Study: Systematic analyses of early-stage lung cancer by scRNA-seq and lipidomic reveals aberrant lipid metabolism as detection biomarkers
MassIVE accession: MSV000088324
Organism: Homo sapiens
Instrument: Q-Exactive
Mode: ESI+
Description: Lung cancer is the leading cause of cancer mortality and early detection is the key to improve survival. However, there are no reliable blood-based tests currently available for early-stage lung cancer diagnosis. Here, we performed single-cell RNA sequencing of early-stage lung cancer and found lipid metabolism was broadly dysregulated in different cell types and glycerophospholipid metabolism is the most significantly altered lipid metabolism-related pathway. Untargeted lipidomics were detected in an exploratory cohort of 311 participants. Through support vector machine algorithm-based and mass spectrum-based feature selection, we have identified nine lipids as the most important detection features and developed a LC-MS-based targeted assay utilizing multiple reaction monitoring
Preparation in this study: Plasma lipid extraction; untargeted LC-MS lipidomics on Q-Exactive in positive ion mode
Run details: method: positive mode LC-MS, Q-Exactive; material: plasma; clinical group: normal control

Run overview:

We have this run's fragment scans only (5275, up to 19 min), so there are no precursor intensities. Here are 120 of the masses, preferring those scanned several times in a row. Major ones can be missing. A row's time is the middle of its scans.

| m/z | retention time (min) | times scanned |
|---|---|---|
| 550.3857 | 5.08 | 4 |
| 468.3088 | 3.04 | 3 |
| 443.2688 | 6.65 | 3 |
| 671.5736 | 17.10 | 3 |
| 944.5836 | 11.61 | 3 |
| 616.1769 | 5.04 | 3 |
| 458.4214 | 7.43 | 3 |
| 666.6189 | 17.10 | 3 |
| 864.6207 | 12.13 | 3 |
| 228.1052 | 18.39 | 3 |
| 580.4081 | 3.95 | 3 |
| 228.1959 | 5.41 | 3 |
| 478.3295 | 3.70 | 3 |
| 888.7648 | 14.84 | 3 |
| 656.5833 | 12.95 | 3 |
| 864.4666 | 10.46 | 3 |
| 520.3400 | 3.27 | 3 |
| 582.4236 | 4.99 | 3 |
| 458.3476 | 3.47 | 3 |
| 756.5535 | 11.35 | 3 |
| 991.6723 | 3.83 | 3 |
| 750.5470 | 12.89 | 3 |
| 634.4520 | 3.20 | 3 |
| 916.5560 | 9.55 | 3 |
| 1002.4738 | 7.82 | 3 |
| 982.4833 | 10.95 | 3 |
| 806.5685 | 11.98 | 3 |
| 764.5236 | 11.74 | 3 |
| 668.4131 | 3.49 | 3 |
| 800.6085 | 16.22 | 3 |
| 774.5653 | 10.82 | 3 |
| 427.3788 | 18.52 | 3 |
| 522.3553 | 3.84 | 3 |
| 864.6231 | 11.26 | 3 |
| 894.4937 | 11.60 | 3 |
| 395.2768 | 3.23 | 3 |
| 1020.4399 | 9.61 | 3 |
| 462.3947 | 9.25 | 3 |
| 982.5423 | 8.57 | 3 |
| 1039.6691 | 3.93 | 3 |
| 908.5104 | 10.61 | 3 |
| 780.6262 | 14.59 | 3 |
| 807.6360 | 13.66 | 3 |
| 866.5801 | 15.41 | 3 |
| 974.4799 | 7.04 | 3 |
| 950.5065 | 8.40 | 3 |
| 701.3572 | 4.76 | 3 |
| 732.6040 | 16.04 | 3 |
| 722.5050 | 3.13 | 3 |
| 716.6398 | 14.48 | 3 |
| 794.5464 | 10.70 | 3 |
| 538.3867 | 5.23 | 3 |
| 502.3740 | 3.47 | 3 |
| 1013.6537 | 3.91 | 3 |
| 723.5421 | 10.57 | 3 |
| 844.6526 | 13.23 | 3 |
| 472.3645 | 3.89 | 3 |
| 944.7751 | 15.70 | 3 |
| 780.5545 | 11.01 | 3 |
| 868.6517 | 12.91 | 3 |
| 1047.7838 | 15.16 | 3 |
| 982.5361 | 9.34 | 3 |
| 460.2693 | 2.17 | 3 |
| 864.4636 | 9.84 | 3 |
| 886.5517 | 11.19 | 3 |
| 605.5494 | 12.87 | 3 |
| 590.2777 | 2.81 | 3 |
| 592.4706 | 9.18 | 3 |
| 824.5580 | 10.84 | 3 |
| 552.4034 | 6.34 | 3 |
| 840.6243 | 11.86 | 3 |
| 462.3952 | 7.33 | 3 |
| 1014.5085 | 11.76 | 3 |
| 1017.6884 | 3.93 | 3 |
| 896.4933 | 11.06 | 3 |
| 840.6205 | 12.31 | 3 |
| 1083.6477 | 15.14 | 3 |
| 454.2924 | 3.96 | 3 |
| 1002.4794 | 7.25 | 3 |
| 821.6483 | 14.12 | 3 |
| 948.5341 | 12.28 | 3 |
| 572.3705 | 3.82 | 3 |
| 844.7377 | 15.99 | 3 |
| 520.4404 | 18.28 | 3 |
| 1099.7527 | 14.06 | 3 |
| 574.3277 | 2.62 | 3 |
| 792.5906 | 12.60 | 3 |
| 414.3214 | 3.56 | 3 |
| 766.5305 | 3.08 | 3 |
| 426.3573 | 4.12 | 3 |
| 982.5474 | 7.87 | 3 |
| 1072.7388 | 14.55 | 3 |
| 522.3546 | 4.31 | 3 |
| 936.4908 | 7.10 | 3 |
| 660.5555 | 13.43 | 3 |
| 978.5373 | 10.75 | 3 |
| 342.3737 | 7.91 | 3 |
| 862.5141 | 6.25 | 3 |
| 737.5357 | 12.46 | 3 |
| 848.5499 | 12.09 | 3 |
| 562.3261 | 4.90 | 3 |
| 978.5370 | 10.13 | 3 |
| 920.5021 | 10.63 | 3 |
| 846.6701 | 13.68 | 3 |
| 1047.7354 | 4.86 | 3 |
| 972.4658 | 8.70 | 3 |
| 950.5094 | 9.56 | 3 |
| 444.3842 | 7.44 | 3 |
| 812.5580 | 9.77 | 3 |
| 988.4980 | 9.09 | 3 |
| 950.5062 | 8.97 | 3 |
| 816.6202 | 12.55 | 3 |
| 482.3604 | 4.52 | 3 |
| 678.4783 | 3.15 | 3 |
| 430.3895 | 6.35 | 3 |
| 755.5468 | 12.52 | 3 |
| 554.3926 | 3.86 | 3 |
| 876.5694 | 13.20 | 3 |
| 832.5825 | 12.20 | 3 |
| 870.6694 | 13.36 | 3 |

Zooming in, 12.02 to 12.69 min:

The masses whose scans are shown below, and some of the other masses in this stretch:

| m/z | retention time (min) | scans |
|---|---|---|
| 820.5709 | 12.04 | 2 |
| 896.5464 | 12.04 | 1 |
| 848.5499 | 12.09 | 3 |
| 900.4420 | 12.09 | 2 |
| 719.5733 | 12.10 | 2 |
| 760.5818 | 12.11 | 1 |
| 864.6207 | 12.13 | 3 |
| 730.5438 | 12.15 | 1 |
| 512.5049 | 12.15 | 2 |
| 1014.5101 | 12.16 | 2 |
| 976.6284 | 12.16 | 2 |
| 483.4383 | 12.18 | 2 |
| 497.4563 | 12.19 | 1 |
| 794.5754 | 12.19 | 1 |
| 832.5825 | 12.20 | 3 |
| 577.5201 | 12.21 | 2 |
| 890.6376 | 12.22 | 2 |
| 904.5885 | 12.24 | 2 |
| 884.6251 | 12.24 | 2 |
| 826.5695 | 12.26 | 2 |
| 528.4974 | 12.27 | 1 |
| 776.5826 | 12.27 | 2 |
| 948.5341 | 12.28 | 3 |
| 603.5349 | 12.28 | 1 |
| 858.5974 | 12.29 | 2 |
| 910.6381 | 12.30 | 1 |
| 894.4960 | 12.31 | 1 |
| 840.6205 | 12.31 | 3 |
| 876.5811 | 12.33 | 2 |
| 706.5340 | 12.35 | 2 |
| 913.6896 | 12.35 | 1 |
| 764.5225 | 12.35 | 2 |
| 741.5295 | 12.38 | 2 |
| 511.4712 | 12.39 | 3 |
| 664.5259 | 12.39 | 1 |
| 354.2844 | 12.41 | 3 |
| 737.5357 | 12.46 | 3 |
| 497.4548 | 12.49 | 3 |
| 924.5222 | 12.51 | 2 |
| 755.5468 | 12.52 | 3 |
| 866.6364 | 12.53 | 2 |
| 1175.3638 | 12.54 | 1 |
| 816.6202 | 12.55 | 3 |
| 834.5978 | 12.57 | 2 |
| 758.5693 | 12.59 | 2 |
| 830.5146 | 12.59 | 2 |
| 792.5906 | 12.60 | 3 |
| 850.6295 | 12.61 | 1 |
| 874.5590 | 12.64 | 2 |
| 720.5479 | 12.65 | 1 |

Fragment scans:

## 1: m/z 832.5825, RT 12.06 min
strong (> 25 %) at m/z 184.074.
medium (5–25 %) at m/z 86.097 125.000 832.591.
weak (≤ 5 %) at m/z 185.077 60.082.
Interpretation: Fragments are those of a phosphatidylcholine. Mass fits PC 40:7, C48H82NO8P, as [M+H]+. Sum composition; the individual chains are not resolved.
Fragment ions:
m/z 86.097 C5H12N+
m/z 125.000 C2H6O4P+
m/z 184.074 C5H15NO4P+
m/z 832.591 C48H83NO8P+ precursor

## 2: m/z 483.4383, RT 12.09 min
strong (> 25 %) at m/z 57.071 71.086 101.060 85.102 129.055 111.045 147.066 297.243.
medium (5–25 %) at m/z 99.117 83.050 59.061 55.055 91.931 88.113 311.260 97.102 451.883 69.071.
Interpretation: Ion C30H59O4+, likely [M+H]+ of C30H58O4; structure open. Confidence 0.98. Likely class: Fatty Acyls.
Fragment ions:
m/z 55.055 C4H7+
m/z 57.071 C4H9+
m/z 69.071 C5H9+
m/z 71.086 C5H11+
m/z 83.050 C5H7O+
m/z 85.102 C6H13+
m/z 97.102 C7H13+
m/z 99.117 C7H15+
m/z 101.060 C5H9O2+
m/z 111.045 C6H7O2+
m/z 129.055 C6H9O3+
m/z 147.066 C6H11O4+
m/z 297.243 C18H33O3+
m/z 311.260 C19H35O3+
Structure candidates for C30H58O4 [M+H]+, most likely first:
bis(10-methylundecyl) hexanedioate, CC(C)CCCCCCCCCOC(=O)CCCCC(=O)OCCCCCCCCCC(C)C: 0.24
didodecyl hexanedioate, CCCCCCCCCCCCOC(=O)CCCCC(=O)OCCCCCCCCCCCC: 0.09
bis(2-ethyldecyl) hexanedioate, CCCCCCCCC(CC)COC(=O)CCCCC(=O)OCC(CC)CCCCCCCC: 0.05
bis(2-butyloctyl) hexanedioate, CCCCCCC(CCCC)COC(=O)CCCCC(=O)OCC(CCCC)CCCCCC: 0.04
none of these: 0.58

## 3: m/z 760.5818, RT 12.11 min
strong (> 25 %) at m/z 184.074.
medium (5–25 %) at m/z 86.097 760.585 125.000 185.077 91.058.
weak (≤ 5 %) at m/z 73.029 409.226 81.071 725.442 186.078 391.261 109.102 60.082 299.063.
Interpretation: Lipid: PC 34:1 (C42H82NO8P, [M+H]+).
Fragment ions:
m/z 73.029 C3H5O2+
m/z 81.071 C6H9+
m/z 86.097 C5H12N+
m/z 125.000 C2H6O4P+
m/z 184.074 C5H15NO4P+
m/z 760.585 C42H83NO8P+ precursor

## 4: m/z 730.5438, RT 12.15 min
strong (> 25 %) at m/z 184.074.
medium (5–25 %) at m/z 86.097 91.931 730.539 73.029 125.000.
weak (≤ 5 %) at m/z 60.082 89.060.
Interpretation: Ion formula C40H77NO8P+; adduct and structure open. Confidence 1.00. Likely class: Glycerophospholipids.
Fragment ions:
m/z 60.082 C3H10N+
m/z 73.029 C3H5O2+
m/z 86.097 C5H12N+
m/z 125.000 C2H6O4P+
m/z 184.074 C5H15NO4P+
m/z 730.539 C40H77NO8P+ precursor

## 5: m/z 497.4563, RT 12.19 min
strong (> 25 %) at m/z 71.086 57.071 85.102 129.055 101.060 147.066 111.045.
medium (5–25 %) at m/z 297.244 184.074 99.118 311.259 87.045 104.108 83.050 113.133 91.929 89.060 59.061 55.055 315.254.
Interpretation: Ion formula C31H61O4+; adduct and structure open. Confidence 0.99. Likely class: Fatty Acyls.
Fragment ions:
m/z 55.055 C4H7+
m/z 57.071 C4H9+
m/z 71.086 C5H11+
m/z 83.050 C5H7O+
m/z 85.102 C6H13+
m/z 87.045 C4H7O2+
m/z 99.118 C7H15+
m/z 101.060 C5H9O2+
m/z 111.045 C6H7O2+
m/z 113.133 C8H17+
m/z 129.055 C6H9O3+
m/z 147.066 C6H11O4+
m/z 297.244 C18H33O3+
m/z 311.259 C19H35O3+
m/z 315.254 C18H35O4+

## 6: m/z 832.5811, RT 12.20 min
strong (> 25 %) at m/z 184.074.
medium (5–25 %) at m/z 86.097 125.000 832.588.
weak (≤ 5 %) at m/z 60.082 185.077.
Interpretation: Lipid: PC 40:7 (C48H82NO8P, [M+H]+). Only the total of carbons and double bonds is known.
Fragment ions:
m/z 86.097 C5H12N+
m/z 125.000 C2H6O4P+
m/z 184.074 C5H15NO4P+
m/z 832.588 C48H83NO8P+ precursor

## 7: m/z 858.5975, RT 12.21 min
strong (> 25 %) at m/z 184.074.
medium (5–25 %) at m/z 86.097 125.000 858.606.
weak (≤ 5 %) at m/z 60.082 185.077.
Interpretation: [M+H]+ of PC 42:8, C50H84NO8P (rule-based lipid annotation). Only the total of carbons and double bonds is known.
Fragment ions:
m/z 86.097 C5H12N+
m/z 125.000 C2H6O4P+
m/z 184.074 C5H15NO4P+
m/z 858.606 C50H85NO8P+ precursor

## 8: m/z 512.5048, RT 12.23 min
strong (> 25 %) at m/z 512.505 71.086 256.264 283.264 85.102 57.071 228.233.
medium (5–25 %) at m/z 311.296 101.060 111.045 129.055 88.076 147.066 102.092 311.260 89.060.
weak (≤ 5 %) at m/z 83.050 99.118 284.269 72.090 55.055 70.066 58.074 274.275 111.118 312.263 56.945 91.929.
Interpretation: Ion formula C32H66NO3+; adduct and structure open. Confidence 0.99.
Fragment ions:
m/z 55.055 C4H7+
m/z 57.071 C4H9+
m/z 71.086 C5H11+
m/z 83.050 C5H7O+
m/z 85.102 C6H13+
m/z 99.118 C7H15+
m/z 101.060 C5H9O2+
m/z 111.045 C6H7O2+
m/z 111.118 C8H15+
m/z 129.055 C6H9O3+
m/z 228.233 C14H30NO+
m/z 256.264 C16H34NO+
m/z 274.275 C16H36NO2+
m/z 283.264 C18H35O2+
m/z 311.296 C20H39O2+
m/z 512.505 C32H66NO3+ precursor

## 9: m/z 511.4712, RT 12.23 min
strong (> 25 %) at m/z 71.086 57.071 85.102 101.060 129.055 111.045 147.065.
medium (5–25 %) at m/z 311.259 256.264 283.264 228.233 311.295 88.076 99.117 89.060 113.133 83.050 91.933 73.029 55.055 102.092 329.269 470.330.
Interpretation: Ion formula C32H63O4+; adduct and structure open. Confidence 0.99. Likely class: Fatty Acyls.
Fragment ions:
m/z 55.055 C4H7+
m/z 57.071 C4H9+
m/z 71.086 C5H11+
m/z 73.029 C3H5O2+
m/z 83.050 C5H7O+
m/z 85.102 C6H13+
m/z 99.117 C7H15+
m/z 101.060 C5H9O2+
m/z 111.045 C6H7O2+
m/z 113.133 C8H17+
m/z 129.055 C6H9O3+
m/z 147.065 C6H11O4+
m/z 283.264 C18H35O2+
m/z 311.259 C19H35O3+
m/z 311.295 C20H39O2+
m/z 329.269 C19H37O4+

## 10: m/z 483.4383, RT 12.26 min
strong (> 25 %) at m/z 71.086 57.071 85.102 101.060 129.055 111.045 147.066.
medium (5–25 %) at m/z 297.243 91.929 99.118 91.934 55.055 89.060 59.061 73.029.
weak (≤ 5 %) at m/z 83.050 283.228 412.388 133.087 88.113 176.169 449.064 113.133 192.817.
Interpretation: Ion C30H59O4+, likely [M+H]+ of C30H58O4; structure open. Confidence 0.98. Likely class: Fatty Acyls.
Fragment ions:
m/z 55.055 C4H7+
m/z 57.071 C4H9+
m/z 71.086 C5H11+
m/z 73.029 C3H5O2+
m/z 83.050 C5H7O+
m/z 85.102 C6H13+
m/z 99.118 C7H15+
m/z 101.060 C5H9O2+
m/z 111.045 C6H7O2+
m/z 129.055 C6H9O3+
m/z 147.066 C6H11O4+
m/z 283.228 C17H31O3+
m/z 297.243 C18H33O3+
Structure candidates for C30H58O4 [M+H]+, most likely first:
bis(10-methylundecyl) hexanedioate, CC(C)CCCCCCCCCOC(=O)CCCCC(=O)OCCCCCCCCCC(C)C: 0.24
didodecyl hexanedioate, CCCCCCCCCCCCOC(=O)CCCCC(=O)OCCCCCCCCCCCC: 0.09
bis(2-ethyldecyl) hexanedioate, CCCCCCCCC(CC)COC(=O)CCCCC(=O)OCC(CC)CCCCCCCC: 0.05
bis(2-butyloctyl) hexanedioate, CCCCCCC(CCCC)COC(=O)CCCCC(=O)OCC(CCCC)CCCCCC: 0.04
none of these: 0.58

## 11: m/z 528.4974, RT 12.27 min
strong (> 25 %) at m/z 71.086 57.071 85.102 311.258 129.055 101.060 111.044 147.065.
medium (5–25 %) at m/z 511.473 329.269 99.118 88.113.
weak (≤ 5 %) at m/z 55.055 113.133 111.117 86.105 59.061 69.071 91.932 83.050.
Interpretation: Ion formula C32H66NO4+; adduct and structure open. Confidence 1.00. Likely class: Fatty Acyls.
Fragment ions:
m/z 55.055 C4H7+
m/z 57.071 C4H9+
m/z 71.086 C5H11+
m/z 85.102 C6H13+
m/z 99.118 C7H15+
m/z 101.060 C5H9O2+
m/z 111.044 C6H7O2+
m/z 111.117 C8H15+
m/z 113.133 C8H17+
m/z 129.055 C6H9O3+
m/z 147.065 C6H11O4+
m/z 329.269 C19H37O4+
m/z 511.473 C32H63O4+ (loss of NH3)

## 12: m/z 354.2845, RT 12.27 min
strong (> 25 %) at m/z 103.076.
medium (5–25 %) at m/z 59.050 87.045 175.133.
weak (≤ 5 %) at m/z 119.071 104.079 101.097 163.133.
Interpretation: Ion C17H40NO6+, likely [M+NH4]+ of C17H36O6; structure open. Confidence 0.95.
Fragment ions:
m/z 59.050 C3H7O+
m/z 87.045 C4H7O2+
m/z 103.076 C5H11O2+
m/z 175.133 C9H19O3+
Structure candidates for C17H36O6 [M+NH4]+, most likely first:
CCCCOCCOCCOCOCCOCCOCCCC: 0.42
none of these: 0.58

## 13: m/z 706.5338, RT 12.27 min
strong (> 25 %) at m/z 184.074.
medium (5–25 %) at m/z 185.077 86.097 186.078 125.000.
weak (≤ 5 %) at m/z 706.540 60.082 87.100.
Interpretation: PC 30:0, C38H76NO8P, [M+H]+ (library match). Only the total of carbons and double bonds is known.
Fragment ions:
m/z 60.082 C3H10N+
m/z 86.097 C5H12N+
m/z 125.000 C2H6O4P+
m/z 184.074 C5H15NO4P+
m/z 706.540 C38H77NO8P+ precursor

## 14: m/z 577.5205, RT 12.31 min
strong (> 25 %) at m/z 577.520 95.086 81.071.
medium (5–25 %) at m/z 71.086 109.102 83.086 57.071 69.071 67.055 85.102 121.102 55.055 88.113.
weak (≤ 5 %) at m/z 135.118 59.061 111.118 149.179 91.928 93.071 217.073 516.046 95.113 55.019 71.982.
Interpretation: Ion formula C37H69O4+; adduct and structure open. Confidence 1.00. Likely class: Glycerolipids.
Fragment ions:
m/z 55.019 C3H3O+
m/z 55.055 C4H7+
m/z 57.071 C4H9+
m/z 67.055 C5H7+
m/z 69.071 C5H9+
m/z 71.086 C5H11+
m/z 81.071 C6H9+
m/z 83.086 C6H11+
m/z 85.102 C6H13+
m/z 93.071 C7H9+
m/z 95.086 C7H11+
m/z 109.102 C8H13+
m/z 111.118 C8H15+
m/z 121.102 C9H13+
m/z 135.118 C10H15+
m/z 577.520 C37H69O4+ precursor

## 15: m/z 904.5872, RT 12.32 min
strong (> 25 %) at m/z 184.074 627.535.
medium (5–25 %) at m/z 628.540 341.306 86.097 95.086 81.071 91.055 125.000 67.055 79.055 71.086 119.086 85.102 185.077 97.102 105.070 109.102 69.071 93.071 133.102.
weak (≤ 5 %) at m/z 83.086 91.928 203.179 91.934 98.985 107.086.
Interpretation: Ion formula probably C47H87NO13P+. Confidence 0.72.
Fragment ions:
m/z 67.055 C5H7+
m/z 69.071 C5H9+
m/z 71.086 C5H11+
m/z 79.055 C6H7+
m/z 81.071 C6H9+
m/z 83.086 C6H11+
m/z 85.102 C6H13+
m/z 86.097 C5H12N+
m/z 91.055 C7H7+
m/z 93.071 C7H9+
m/z 95.086 C7H11+
m/z 97.102 C7H13+
m/z 105.070 C8H9+
m/z 109.102 C8H13+
m/z 119.086 C9H11+
m/z 125.000 C2H6O4P+
m/z 133.102 C10H13+
m/z 184.074 C5H15NO4P+
m/z 203.179 C15H23+
m/z 341.306 C21H41O3+
m/z 627.535 C41H71O4+

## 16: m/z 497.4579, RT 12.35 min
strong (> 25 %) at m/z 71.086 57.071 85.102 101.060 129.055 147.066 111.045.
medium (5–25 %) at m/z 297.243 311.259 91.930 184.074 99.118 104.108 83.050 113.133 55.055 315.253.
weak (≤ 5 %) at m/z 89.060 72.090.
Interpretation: Ion formula C31H61O4+; adduct and structure open. Confidence 0.99. Likely class: Fatty Acyls.
Fragment ions:
m/z 55.055 C4H7+
m/z 57.071 C4H9+
m/z 71.086 C5H11+
m/z 83.050 C5H7O+
m/z 85.102 C6H13+
m/z 99.118 C7H15+
m/z 101.060 C5H9O2+
m/z 111.045 C6H7O2+
m/z 113.133 C8H17+
m/z 129.055 C6H9O3+
m/z 147.066 C6H11O4+
m/z 297.243 C18H33O3+
m/z 311.259 C19H35O3+
m/z 315.253 C18H35O4+

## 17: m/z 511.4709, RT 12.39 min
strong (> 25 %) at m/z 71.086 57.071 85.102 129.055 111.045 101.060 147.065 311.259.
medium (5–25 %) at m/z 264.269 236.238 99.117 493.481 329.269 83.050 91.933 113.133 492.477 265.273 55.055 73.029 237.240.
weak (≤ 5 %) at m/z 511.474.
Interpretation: Ion formula C32H63O4+; adduct and structure open. Confidence 0.99. Likely class: Fatty Acyls.
Fragment ions:
m/z 55.055 C4H7+
m/z 57.071 C4H9+
m/z 71.086 C5H11+
m/z 73.029 C3H5O2+
m/z 83.050 C5H7O+
m/z 85.102 C6H13+
m/z 99.117 C7H15+
m/z 101.060 C5H9O2+
m/z 111.045 C6H7O2+
m/z 113.133 C8H17+
m/z 129.055 C6H9O3+
m/z 147.065 C6H11O4+
m/z 311.259 C19H35O3+
m/z 329.269 C19H37O4+
m/z 511.474 C32H63O4+ precursor

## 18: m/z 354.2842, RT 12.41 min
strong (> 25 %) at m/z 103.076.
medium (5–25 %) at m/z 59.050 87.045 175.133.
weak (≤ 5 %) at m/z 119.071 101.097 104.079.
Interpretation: Ion C17H40NO6+, likely [M+NH4]+ of C17H36O6; structure open. Confidence 0.95. Likely class: Organooxygen compounds.
Fragment ions:
m/z 59.050 C3H7O+
m/z 87.045 C4H7O2+
m/z 103.076 C5H11O2+
m/z 175.133 C9H19O3+
Structure candidates for C17H36O6 [M+NH4]+, most likely first:
CCCCOCCOCCOCOCCOCCOCCCC: 0.42
none of these: 0.58

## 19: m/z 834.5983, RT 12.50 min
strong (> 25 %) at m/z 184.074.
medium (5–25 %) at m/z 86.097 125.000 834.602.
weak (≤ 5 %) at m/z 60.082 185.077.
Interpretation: PC 40:6, C48H84NO8P, [M+H]+; phosphatidylcholine by its class-specific fragments.
Fragment ions:
m/z 86.097 C5H12N+
m/z 125.000 C2H6O4P+
m/z 184.074 C5H15NO4P+
m/z 834.602 C48H85NO8P+ precursor

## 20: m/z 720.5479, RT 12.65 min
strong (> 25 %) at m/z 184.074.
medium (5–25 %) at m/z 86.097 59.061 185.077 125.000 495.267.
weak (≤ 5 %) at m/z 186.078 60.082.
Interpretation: Ion formula probably C39H79NO8P+. A better scan would help confirm this. Confidence 0.53.
Fragment ions:
m/z 60.082 C3H10N+
m/z 86.097 C5H12N+
m/z 125.000 C2H6O4P+
m/z 184.074 C5H15NO4P+

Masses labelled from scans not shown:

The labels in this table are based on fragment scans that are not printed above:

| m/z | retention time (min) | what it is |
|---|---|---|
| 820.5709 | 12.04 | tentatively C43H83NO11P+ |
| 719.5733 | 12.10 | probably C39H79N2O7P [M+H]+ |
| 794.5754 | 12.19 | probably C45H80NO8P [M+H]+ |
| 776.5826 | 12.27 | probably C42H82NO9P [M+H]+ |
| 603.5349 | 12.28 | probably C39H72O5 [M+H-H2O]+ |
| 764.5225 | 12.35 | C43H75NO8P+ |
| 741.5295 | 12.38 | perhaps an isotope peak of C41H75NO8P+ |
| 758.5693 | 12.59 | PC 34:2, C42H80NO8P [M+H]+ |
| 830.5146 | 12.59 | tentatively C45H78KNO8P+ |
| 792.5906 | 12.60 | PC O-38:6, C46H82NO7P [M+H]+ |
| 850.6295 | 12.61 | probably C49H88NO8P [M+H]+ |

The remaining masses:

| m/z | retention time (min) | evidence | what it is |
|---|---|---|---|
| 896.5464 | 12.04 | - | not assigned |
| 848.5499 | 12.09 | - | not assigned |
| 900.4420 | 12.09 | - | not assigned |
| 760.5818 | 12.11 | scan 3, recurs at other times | PC 34:1, C42H82NO8P [M+H]+ (perhaps background, or a peak's tail) |
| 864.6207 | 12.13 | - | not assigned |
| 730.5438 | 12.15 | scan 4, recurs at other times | C40H77NO8P+ (perhaps background, or a peak's tail) |
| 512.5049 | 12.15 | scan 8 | C32H66NO3+ |
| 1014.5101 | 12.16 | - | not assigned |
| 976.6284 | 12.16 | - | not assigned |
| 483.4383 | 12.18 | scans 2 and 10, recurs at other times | probably C30H58O4 [M+H]+ (perhaps background, or a peak's tail) |
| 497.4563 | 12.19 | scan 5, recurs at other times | C31H61O4+ (perhaps background, or a peak's tail) |
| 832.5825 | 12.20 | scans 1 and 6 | PC 40:7, C48H82NO8P [M+H]+ |
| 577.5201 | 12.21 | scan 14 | C37H69O4+ |
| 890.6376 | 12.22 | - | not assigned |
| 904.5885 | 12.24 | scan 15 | tentatively C47H87NO13P+ |
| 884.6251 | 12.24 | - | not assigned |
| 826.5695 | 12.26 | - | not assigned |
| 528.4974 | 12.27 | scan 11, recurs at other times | C32H66NO4+ (perhaps background, or a peak's tail) |
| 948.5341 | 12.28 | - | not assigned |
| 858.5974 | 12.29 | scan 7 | PC 42:8, C50H84NO8P [M+H]+ |
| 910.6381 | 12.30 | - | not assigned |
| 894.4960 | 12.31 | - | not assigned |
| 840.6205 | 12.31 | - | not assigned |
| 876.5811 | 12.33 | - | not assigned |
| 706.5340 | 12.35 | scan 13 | putatively PC 30:0, C38H76NO8P [M+H]+ |
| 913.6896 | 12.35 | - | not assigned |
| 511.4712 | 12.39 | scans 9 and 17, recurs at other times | C32H63O4+ (perhaps background, or a peak's tail) |
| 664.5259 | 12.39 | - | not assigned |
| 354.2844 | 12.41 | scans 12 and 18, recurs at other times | probably C17H36O6 [M+NH4]+ (perhaps background, or a peak's tail) |
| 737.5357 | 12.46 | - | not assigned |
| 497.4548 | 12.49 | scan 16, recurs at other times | C31H61O4+ (perhaps background, or a peak's tail) |
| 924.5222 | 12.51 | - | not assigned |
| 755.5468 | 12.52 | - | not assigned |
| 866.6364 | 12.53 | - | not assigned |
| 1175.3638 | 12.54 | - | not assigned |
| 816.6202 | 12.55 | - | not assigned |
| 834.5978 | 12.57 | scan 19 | PC 40:6, C48H84NO8P [M+H]+ |
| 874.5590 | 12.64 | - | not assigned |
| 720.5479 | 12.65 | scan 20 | tentatively C39H79NO8P+ |